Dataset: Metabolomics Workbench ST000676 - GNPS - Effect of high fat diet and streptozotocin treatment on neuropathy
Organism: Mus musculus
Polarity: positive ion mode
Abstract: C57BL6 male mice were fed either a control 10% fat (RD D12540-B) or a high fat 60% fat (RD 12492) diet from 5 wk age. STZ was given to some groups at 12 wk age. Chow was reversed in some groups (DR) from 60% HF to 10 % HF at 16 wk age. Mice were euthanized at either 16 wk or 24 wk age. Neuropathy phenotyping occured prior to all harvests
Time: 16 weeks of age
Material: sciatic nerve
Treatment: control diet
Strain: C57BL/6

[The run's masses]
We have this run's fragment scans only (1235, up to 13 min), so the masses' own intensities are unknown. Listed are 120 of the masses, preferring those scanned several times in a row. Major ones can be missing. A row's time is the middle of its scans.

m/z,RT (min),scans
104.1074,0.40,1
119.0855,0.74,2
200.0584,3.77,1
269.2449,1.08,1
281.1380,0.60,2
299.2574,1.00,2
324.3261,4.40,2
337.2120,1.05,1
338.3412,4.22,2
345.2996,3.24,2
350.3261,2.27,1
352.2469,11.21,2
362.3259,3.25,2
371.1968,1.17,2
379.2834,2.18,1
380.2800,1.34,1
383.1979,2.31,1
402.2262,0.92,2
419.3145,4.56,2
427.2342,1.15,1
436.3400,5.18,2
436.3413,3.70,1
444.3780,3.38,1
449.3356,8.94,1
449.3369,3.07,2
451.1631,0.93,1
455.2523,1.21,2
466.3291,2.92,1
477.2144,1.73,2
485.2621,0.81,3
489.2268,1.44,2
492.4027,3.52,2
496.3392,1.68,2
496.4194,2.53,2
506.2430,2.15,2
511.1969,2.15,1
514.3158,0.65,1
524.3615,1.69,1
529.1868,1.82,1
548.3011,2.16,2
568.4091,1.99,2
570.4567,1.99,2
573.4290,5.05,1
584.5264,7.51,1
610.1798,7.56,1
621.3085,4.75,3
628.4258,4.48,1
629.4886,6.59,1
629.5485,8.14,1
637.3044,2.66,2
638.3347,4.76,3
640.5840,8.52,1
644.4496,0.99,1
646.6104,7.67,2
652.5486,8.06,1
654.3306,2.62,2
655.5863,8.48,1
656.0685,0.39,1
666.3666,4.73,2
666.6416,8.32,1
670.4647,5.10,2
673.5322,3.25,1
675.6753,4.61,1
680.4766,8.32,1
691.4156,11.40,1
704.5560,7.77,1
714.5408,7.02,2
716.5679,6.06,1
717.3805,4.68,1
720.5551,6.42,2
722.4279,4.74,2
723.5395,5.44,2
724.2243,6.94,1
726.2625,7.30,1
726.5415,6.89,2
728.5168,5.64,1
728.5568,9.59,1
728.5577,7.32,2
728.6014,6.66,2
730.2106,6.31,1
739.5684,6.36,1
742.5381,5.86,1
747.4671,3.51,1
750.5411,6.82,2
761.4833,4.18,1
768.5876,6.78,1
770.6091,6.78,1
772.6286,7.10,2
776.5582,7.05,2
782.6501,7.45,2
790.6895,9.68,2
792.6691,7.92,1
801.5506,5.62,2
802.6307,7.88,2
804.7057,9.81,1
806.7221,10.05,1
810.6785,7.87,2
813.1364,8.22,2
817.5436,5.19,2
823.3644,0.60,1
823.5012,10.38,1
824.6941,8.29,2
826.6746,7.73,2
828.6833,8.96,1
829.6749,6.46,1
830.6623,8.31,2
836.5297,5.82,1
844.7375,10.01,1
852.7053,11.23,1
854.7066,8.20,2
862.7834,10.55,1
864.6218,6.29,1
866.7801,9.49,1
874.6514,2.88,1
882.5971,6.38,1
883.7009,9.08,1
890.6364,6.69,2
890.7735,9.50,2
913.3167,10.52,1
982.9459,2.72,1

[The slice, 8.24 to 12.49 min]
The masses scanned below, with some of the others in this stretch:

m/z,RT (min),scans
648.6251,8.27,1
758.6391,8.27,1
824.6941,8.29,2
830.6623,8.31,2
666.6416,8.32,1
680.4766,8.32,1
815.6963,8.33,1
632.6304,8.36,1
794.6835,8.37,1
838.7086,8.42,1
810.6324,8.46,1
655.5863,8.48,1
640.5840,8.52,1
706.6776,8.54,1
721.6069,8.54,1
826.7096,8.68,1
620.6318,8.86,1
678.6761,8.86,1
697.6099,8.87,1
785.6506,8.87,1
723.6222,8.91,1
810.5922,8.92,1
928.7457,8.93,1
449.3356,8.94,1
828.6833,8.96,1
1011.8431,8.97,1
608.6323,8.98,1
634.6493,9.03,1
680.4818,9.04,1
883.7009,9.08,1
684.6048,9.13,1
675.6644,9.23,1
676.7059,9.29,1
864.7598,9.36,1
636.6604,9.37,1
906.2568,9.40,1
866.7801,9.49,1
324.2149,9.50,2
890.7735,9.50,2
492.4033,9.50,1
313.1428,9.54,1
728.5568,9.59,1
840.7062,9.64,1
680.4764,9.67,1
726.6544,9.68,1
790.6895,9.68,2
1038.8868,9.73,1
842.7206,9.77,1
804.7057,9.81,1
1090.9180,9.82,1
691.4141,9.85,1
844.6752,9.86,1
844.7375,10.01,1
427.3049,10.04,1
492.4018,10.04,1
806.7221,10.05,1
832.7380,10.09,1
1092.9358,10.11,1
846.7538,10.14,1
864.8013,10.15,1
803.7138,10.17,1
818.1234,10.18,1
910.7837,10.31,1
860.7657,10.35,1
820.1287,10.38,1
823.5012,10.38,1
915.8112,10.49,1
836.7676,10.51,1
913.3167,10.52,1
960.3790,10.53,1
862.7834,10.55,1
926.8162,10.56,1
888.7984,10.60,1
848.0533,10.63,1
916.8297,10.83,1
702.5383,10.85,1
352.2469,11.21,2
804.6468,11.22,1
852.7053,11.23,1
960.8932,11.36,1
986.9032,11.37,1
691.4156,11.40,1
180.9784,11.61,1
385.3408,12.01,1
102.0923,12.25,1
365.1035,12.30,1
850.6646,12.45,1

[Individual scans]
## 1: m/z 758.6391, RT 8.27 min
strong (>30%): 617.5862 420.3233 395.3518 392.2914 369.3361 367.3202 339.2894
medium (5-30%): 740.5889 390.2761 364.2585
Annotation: Formula candidates: C44H89NO6P+, score 0.76. Assuming C44H89NO6P+: fragment formulas: 617.5862 C41H77O3+, 420.3233 C22H47NO4P+, 395.3518 C25H47O3+, 392.2914 C20H43NO4P+, 390.2761 C20H41NO4P+, 369.3361 C23H45O3+, 367.3202 C23H43O3+, 339.2894 C21H39O3+.

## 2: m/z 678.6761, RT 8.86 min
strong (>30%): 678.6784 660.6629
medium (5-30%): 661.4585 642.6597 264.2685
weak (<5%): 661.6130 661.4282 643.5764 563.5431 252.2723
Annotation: Formula candidates: C44H88NO3+, score 0.85. If right, neutral C44H87NO3, [M+H]+. Assuming C44H88NO3+: fragment formulas: 660.6629 C44H86NO2+, 264.2685 C18H34N+.

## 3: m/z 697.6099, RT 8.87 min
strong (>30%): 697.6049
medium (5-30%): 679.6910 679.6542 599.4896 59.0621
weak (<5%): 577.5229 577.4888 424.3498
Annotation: Best ion formula, uncertain: C41H81N2O6+. This ion alone may not settle the call.

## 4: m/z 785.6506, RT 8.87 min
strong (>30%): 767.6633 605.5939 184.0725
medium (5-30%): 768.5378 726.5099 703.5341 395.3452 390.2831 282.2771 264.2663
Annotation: C45H90N2O6P+; most likely C45H89N2O6P as [M+H]+. No structure assigned.

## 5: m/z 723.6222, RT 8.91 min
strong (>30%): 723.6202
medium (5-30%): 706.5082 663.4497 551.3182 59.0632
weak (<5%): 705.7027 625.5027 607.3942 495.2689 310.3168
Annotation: Best ion formula, uncertain: C43H83N2O6+. This ion alone may not settle the call.

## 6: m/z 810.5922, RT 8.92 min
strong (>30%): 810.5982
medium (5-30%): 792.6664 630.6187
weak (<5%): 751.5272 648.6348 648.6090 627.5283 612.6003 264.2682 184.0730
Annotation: Best ion formula, uncertain: C44H86NNaO8P+.

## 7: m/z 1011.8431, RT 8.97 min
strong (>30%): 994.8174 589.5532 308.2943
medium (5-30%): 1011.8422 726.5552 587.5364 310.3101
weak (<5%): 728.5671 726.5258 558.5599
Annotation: C59H116N2O8P+; most likely C59H112NO8P as [M+NH4]+. No structure assigned. (p = 0.74).
Candidates for C59H112NO8P [M+NH4]+, with the chance of each: CCCCCC=CCC=CCCCCCCCC(=O)OC(COCCCCCCCCCCCCCCCCCC)COP(=O)(O)OCCNC(=O)CCCCCCCC=CCCCCCCCC, p=27% | other, p=73%
Annotated peaks: 1011.8422 precursor | 994.8174 C59H113NO8P+ loss of NH3 | 310.3101 C20H40NO+ | 308.2943 C20H38NO+

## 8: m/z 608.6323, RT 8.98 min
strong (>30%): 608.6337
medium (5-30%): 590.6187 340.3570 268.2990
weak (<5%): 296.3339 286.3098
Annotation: C40H82NO2+; most likely C40H81NO2 as [M+H]+. No structure assigned. (p = 1.00). Class: Fatty Acyls.
Annotated peaks: 608.6337 precursor | 340.3570 C22H46NO+ | 286.3098 C18H40NO+ | 268.2990 C18H38N+

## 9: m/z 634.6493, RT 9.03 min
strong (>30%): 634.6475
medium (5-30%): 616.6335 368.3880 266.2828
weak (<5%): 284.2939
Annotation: The ion is C42H84NO2+. (p = 1.00).
Annotated peaks: 634.6475 precursor | 368.3880 C24H50NO+ | 284.2939 C18H38NO+ | 266.2828 C18H36N+

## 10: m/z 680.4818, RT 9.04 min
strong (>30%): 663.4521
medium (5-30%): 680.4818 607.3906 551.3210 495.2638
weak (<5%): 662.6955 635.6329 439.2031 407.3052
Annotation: [M+NH4]+ of C42H63O4P; best candidate, uncertain: Tris(2,4-di-tert-butylphenyl)phosphate, CC(C)(C)c1ccc(OP(=O)(Oc2ccc(C(C)(C)C)cc2C(C)(C)C)Oc2ccc(C(C)(C)C)cc2C(C)(C)C)c(C(C)(C)C)c1. (p = 0.61). Class: Organic phosphoric acids and derivatives.
Candidates for C42H63O4P [M+NH4]+, with the chance of each: Tris(2,4-di-tert-butylphenyl)phosphate, CC(C)(C)c1ccc(OP(=O)(Oc2ccc(C(C)(C)C)cc2C(C)(C)C)Oc2ccc(C(C)(C)C)cc2C(C)(C)C)c(C(C)(C)C)c1, p=61% | tris(3,5-ditert-butylphenyl) phosphate, CC(C)(C)c1cc(OP(=O)(Oc2cc(C(C)(C)C)cc(C(C)(C)C)c2)Oc2cc(C(C)(C)C)cc(C(C)(C)C)c2)cc(C(C)(C)C)c1, p=4% | other, p=35%
Annotated peaks: 680.4818 precursor | 663.4521 C42H64O4P+ loss of NH3 | 607.3906 C38H56O4P+ loss of C4H11N | 495.2638 C30H40O4P+ loss of C12H27N | 439.2031 C26H32O4P+

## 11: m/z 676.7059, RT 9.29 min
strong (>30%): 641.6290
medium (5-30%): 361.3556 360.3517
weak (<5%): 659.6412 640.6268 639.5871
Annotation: Reads as inorganic or metal-containing ion. (p = 0.80)

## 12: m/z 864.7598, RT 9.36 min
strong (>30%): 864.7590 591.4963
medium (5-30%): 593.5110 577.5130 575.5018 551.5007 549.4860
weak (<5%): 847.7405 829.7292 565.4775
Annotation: Best ion formula, uncertain: C53H102NO7+.
Annotated peaks: 864.7590 precursor | 847.7405 C53H99O7+ loss of NH3 | 829.7292 C53H97O6+ loss of H2O + NH3 | 593.5110 C37H69O5+ | 591.4963 C37H67O5+ | 575.5018 C37H67O4+ | 551.5007 C35H67O4+ | 549.4860 C35H65O4+

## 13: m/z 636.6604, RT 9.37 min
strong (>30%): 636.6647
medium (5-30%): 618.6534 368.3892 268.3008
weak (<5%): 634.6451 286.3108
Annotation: Tentatively N-[(2S,3R)-3-hydroxyoctadecan-2-yl]tetracosanamide, CCCCCCCCCCCCCCCCCCCCCCCC(=O)NC(C)C(O)CCCCCCCCCCCCCCC or a related isomer (C42H85NO2, [M+H]+). (p = 0.53).
Annotated peaks: 636.6647 precursor | 618.6534 C42H84NO+ loss of H2O | 368.3892 C24H50NO+ | 286.3108 C18H40NO+ | 268.3008 C18H38N+

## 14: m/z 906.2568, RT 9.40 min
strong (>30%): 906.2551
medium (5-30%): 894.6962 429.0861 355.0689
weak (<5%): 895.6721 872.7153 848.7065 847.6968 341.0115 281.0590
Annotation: Reads as siloxane background ion. A better scan would help confirm this. (p = 0.93)

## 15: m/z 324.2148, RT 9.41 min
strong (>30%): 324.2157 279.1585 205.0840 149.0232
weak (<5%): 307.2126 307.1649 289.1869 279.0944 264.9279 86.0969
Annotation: The ion is C18H30NO4+. A better scan would help confirm this. (p = 0.92).
Annotated peaks: 324.2157 precursor | 279.1585 C16H23O4+ loss of C2H7N | 149.0232 C8H5O3+ | 86.0969 C5H12N+

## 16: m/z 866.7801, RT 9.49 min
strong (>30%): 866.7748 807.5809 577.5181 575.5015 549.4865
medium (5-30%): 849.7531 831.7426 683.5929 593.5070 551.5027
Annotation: Best ion formula, uncertain: C53H104NO7+.
Annotated peaks: 866.7748 precursor | 849.7531 C53H101O7+ loss of NH3 | 831.7426 C53H99O6+ loss of H2O + NH3 | 577.5181 C37H69O4+ | 551.5027 C35H67O4+ | 549.4865 C35H65O4+

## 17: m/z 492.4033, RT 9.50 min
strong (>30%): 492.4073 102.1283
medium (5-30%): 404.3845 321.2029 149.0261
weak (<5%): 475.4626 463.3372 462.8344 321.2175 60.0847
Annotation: Best ion formula, uncertain: C30H54NO4+. A better scan would help confirm this. (p = 0.80)

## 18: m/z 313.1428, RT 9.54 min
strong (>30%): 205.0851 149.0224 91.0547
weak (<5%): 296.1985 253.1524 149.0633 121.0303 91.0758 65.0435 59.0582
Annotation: [M+H]+ of C19H20O4; probably Benzyl butyl phthalate, CCCCOC(=O)c1ccccc1C(=O)OCc1ccccc1 or a near isomer. (p = 0.72). Class: Benzene and substituted derivatives.
Annotated peaks: 205.0851 C12H13O3+ loss of C7H8O | 149.0224 C8H5O3+ loss of C11H16O | 91.0547 C7H7+

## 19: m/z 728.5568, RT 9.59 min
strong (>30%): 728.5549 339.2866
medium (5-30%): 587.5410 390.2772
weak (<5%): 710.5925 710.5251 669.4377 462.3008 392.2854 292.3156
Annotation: The ion is C41H79NO7P+. A better scan would help confirm this.

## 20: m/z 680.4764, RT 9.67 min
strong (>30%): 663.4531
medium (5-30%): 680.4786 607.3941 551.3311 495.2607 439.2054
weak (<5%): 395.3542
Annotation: [M+NH4]+ of C42H63O4P; best candidate, uncertain: Tris(2,4-di-tert-butylphenyl)phosphate, CC(C)(C)c1ccc(OP(=O)(Oc2ccc(C(C)(C)C)cc2C(C)(C)C)Oc2ccc(C(C)(C)C)cc2C(C)(C)C)c(C(C)(C)C)c1. (p = 0.61). Class: Organic phosphoric acids and derivatives.
Candidates for C42H63O4P [M+NH4]+, with the chance of each: Tris(2,4-di-tert-butylphenyl)phosphate, CC(C)(C)c1ccc(OP(=O)(Oc2ccc(C(C)(C)C)cc2C(C)(C)C)Oc2ccc(C(C)(C)C)cc2C(C)(C)C)c(C(C)(C)C)c1, p=61% | tris(3,5-ditert-butylphenyl) phosphate, CC(C)(C)c1cc(OP(=O)(Oc2cc(C(C)(C)C)cc(C(C)(C)C)c2)Oc2cc(C(C)(C)C)cc(C(C)(C)C)c2)cc(C(C)(C)C)c1, p=4% | other, p=35%
Annotated peaks: 680.4786 precursor | 663.4531 C42H64O4P+ loss of NH3 | 607.3941 C38H56O4P+ loss of C4H11N | 551.3311 C34H48O4P+ loss of C8H19N | 439.2054 C26H32O4P+

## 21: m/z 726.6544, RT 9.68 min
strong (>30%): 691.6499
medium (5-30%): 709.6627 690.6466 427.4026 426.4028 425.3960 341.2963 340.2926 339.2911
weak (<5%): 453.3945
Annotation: Best ion formula, uncertain: C44H88NO6+. A better scan would help confirm this. (p = 0.68).
Annotated peaks: 453.3945 C28H53O4+ | 339.2911 C21H39O3+

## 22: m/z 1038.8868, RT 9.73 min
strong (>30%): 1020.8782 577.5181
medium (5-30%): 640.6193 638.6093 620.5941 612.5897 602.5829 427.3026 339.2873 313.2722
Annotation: C62H120NO10+; most likely C62H119NO10 as [M+H]+. No structure assigned. (p = 0.94). Class: Sphingolipids.
Candidates for C62H119NO10 [M+H]+, with the chance of each: CCCCCCCCCCCCCC=CC(O)C(COC1OC(CO)C(O)C(O)C1OC(=O)CCCCCCCCCCCCCCC)NC(=O)C(O)CCCCCCCCCCCCCCCCCCCC, p=8% | CCCCCCCCCCCC=CC(O)C(COC1OC(CO)C(O)C(O)C1OC(=O)CCCCCCCCCCCCCCC)NC(=O)C(O)CCCCCCCCCCCCCCCCCCCCCC, p=5% | other, p=87%
Annotated peaks: 1020.8782 C62H118NO9+ loss of H2O | 638.6093 C40H80NO4+ | 620.5941 C40H78NO3+ | 612.5897 C38H78NO4+ | 577.5181 C37H69O4+ | 313.2722 C19H37O3+

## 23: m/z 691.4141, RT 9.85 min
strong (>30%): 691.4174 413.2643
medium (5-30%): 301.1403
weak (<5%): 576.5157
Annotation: Best ion formula, uncertain: C40H60NaO8+. A better scan would help confirm this. (p = 0.81).
Annotated peaks: 691.4174 precursor | 413.2643 C24H38NaO4+ | 301.1403 C16H22NaO4+

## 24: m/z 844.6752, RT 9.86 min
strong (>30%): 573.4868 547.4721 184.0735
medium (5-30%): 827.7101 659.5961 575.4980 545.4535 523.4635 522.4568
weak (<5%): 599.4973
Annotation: Best ion formula, uncertain: C48H95NO8P+. (p = 0.59).
Annotated peaks: 659.5961 C43H79O4+ | 547.4721 C35H63O4+ | 184.0735 C5H15NO4P+

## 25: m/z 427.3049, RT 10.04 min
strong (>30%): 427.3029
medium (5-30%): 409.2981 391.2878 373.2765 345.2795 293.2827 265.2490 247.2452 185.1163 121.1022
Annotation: Best ion formula, uncertain: C24H43O6+. A better scan would help confirm this.

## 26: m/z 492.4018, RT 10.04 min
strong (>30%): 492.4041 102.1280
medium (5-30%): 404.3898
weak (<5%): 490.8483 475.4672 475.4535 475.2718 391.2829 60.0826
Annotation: Best ion formula, uncertain: C30H54NO4+. (p = 0.74).
Annotated peaks: 492.4041 precursor | 404.3898 C27H50NO+ loss of C3H4O3 | 391.2829 C24H39O4+ loss of C6H15N | 102.1280 C6H16N+

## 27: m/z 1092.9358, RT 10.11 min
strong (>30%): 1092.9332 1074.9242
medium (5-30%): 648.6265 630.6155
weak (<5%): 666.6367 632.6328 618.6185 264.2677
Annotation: C66H126NO10+; most likely C66H125NO10 as [M+H]+. No structure assigned. (p = 0.99). Class: Sphingolipids.
Candidates for C66H125NO10 [M+H]+, with the chance of each: CCCCCCC=CCCCCCCCCCC(=O)OC1C(OCC(NC(=O)C(O)CCCCCCCCCCCCCCCCCCCCCC)C(O)C=CCCCCCCCCCCCCC)OC(CO)C(O)C1O, p=15% | other, p=85%
Annotated peaks: 1092.9332 precursor | 1074.9242 C66H124NO9+ loss of H2O | 648.6265 C42H82NO3+ | 630.6155 C42H80NO2+

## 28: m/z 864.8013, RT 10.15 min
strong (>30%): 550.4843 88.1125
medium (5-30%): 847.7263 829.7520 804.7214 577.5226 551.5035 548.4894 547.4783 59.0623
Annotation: Best ion formula, uncertain: C54H106NO6+. (p = 0.80). Class: Glycerolipids.
Annotated peaks: 804.7214 C51H96O6+• | 551.5035 C35H67O4+ | 550.4843 C34H64NO4+ | 548.4894 C31H66NO6+

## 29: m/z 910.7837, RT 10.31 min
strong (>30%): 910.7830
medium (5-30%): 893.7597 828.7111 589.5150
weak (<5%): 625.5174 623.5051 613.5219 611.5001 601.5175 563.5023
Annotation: The ion is C58H104NO6+. (p = 0.98). Class: Glycerolipids.
Annotated peaks: 910.7830 precursor | 893.7597 C58H101O6+ loss of NH3 | 828.7111 C52H94NO6+ loss of C6H10 | 625.5174 C41H69O4+ | 623.5051 C41H67O4+ | 613.5219 C40H69O4+ | 611.5001 C40H67O4+ | 601.5175 C39H69O4+ | 563.5023 C36H67O4+

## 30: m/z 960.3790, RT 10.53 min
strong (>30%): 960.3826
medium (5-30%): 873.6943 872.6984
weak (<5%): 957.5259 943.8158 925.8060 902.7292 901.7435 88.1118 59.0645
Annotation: Fragments with one fitting formula: 88.1118 C5H14N+.

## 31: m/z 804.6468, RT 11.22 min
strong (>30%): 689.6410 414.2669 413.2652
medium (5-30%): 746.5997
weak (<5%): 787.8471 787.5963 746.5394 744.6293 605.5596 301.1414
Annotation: Best ion formula, uncertain: C45H91NO8P+. (p = 0.83). Class: Glycerophospholipids.
Annotated peaks: 413.2652 C19H42O7P+

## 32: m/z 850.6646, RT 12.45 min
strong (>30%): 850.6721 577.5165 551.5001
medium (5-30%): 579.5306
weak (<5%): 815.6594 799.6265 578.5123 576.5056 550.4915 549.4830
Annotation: Best ion formula, uncertain: C50H93NO7P+. The call may need more than this one scan. (p = 0.67).
Annotated peaks: 850.6721 precursor | 577.5165 C37H69O4+

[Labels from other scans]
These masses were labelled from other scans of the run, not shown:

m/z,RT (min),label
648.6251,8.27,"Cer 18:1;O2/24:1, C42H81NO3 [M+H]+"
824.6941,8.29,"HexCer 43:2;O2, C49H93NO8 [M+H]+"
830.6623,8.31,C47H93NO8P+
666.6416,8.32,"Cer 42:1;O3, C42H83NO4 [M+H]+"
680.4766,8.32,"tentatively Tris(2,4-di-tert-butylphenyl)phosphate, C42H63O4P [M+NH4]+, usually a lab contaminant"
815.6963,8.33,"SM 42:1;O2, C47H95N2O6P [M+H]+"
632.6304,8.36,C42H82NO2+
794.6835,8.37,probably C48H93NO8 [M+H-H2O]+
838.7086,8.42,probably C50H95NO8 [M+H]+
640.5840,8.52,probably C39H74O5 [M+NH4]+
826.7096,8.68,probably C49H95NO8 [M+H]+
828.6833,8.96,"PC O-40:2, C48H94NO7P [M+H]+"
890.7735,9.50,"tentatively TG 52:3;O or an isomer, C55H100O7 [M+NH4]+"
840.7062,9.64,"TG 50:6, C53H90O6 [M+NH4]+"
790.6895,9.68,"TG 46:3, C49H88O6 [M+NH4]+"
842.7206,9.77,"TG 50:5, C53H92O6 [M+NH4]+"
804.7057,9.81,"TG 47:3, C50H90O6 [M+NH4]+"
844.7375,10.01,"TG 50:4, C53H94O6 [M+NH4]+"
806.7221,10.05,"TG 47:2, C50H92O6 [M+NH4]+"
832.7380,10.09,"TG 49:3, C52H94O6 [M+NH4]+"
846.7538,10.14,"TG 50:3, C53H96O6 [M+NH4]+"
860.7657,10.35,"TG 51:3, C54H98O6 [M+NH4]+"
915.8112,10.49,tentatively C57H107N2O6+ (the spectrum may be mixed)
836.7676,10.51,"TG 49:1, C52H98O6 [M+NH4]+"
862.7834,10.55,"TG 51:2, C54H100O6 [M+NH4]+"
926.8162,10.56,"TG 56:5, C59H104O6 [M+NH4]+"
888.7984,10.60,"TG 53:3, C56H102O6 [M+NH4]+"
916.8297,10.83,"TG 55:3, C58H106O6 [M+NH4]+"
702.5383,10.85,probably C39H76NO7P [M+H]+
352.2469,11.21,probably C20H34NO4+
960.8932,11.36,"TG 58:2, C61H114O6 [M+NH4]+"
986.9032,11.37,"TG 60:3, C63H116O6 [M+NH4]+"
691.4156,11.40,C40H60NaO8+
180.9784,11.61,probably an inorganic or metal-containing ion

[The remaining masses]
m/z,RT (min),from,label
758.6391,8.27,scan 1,not assigned
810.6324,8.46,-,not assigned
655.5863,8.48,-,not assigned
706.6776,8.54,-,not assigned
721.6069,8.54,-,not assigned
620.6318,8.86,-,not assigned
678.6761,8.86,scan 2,not assigned
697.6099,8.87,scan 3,tentatively C41H81N2O6+
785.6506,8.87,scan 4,probably C45H89N2O6P [M+H]+
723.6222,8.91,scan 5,tentatively C43H83N2O6+
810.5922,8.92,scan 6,tentatively C44H86NNaO8P+
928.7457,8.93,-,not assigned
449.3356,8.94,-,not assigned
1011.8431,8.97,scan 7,probably C59H112NO8P [M+NH4]+
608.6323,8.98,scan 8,probably C40H81NO2 [M+H]+
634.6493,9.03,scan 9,C42H84NO2+
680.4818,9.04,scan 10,"tentatively Tris(2,4-di-tert-butylphenyl)phosphate, C42H63O4P [M+NH4]+, usually a lab contaminant"
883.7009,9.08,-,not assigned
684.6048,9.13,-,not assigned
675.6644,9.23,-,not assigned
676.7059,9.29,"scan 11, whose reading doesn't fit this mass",not assigned
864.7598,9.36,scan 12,tentatively C53H102NO7+
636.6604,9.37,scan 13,"tentatively N-[(2S,3R)-3-hydroxyoctadecan-2-yl]tetracosanamide or an isomer, C42H85NO2 [M+H]+"
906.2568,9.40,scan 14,probably a siloxane background ion
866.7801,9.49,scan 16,tentatively C53H104NO7+
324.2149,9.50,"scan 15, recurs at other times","probably C18H30NO4+ (perhaps background, or a peak's tail)"
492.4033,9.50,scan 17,tentatively C30H54NO4+
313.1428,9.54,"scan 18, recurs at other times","likely Benzyl butyl phthalate or an isomer, C19H20O4 [M+H]+, usually a lab contaminant (perhaps background, or a peak's tail)"
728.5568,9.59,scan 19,probably C41H79NO7P+
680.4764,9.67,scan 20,"tentatively Tris(2,4-di-tert-butylphenyl)phosphate, C42H63O4P [M+NH4]+, usually a lab contaminant"
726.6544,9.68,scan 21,tentatively C44H88NO6+
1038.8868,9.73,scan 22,probably C62H119NO10 [M+H]+
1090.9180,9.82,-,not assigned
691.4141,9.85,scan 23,tentatively C40H60NaO8+
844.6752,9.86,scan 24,tentatively C48H95NO8P+
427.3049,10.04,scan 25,tentatively C24H43O6+
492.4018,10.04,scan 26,tentatively C30H54NO4+
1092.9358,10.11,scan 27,probably C66H125NO10 [M+H]+
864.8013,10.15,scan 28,tentatively C54H106NO6+
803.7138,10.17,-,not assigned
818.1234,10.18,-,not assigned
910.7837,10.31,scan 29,C58H104NO6+
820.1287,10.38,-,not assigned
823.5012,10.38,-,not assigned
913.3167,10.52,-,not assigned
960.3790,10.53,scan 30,not assigned
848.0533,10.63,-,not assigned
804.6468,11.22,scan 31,tentatively C45H91NO8P+
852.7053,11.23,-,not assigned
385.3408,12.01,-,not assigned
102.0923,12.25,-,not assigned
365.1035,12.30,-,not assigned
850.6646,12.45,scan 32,tentatively C50H93NO7P+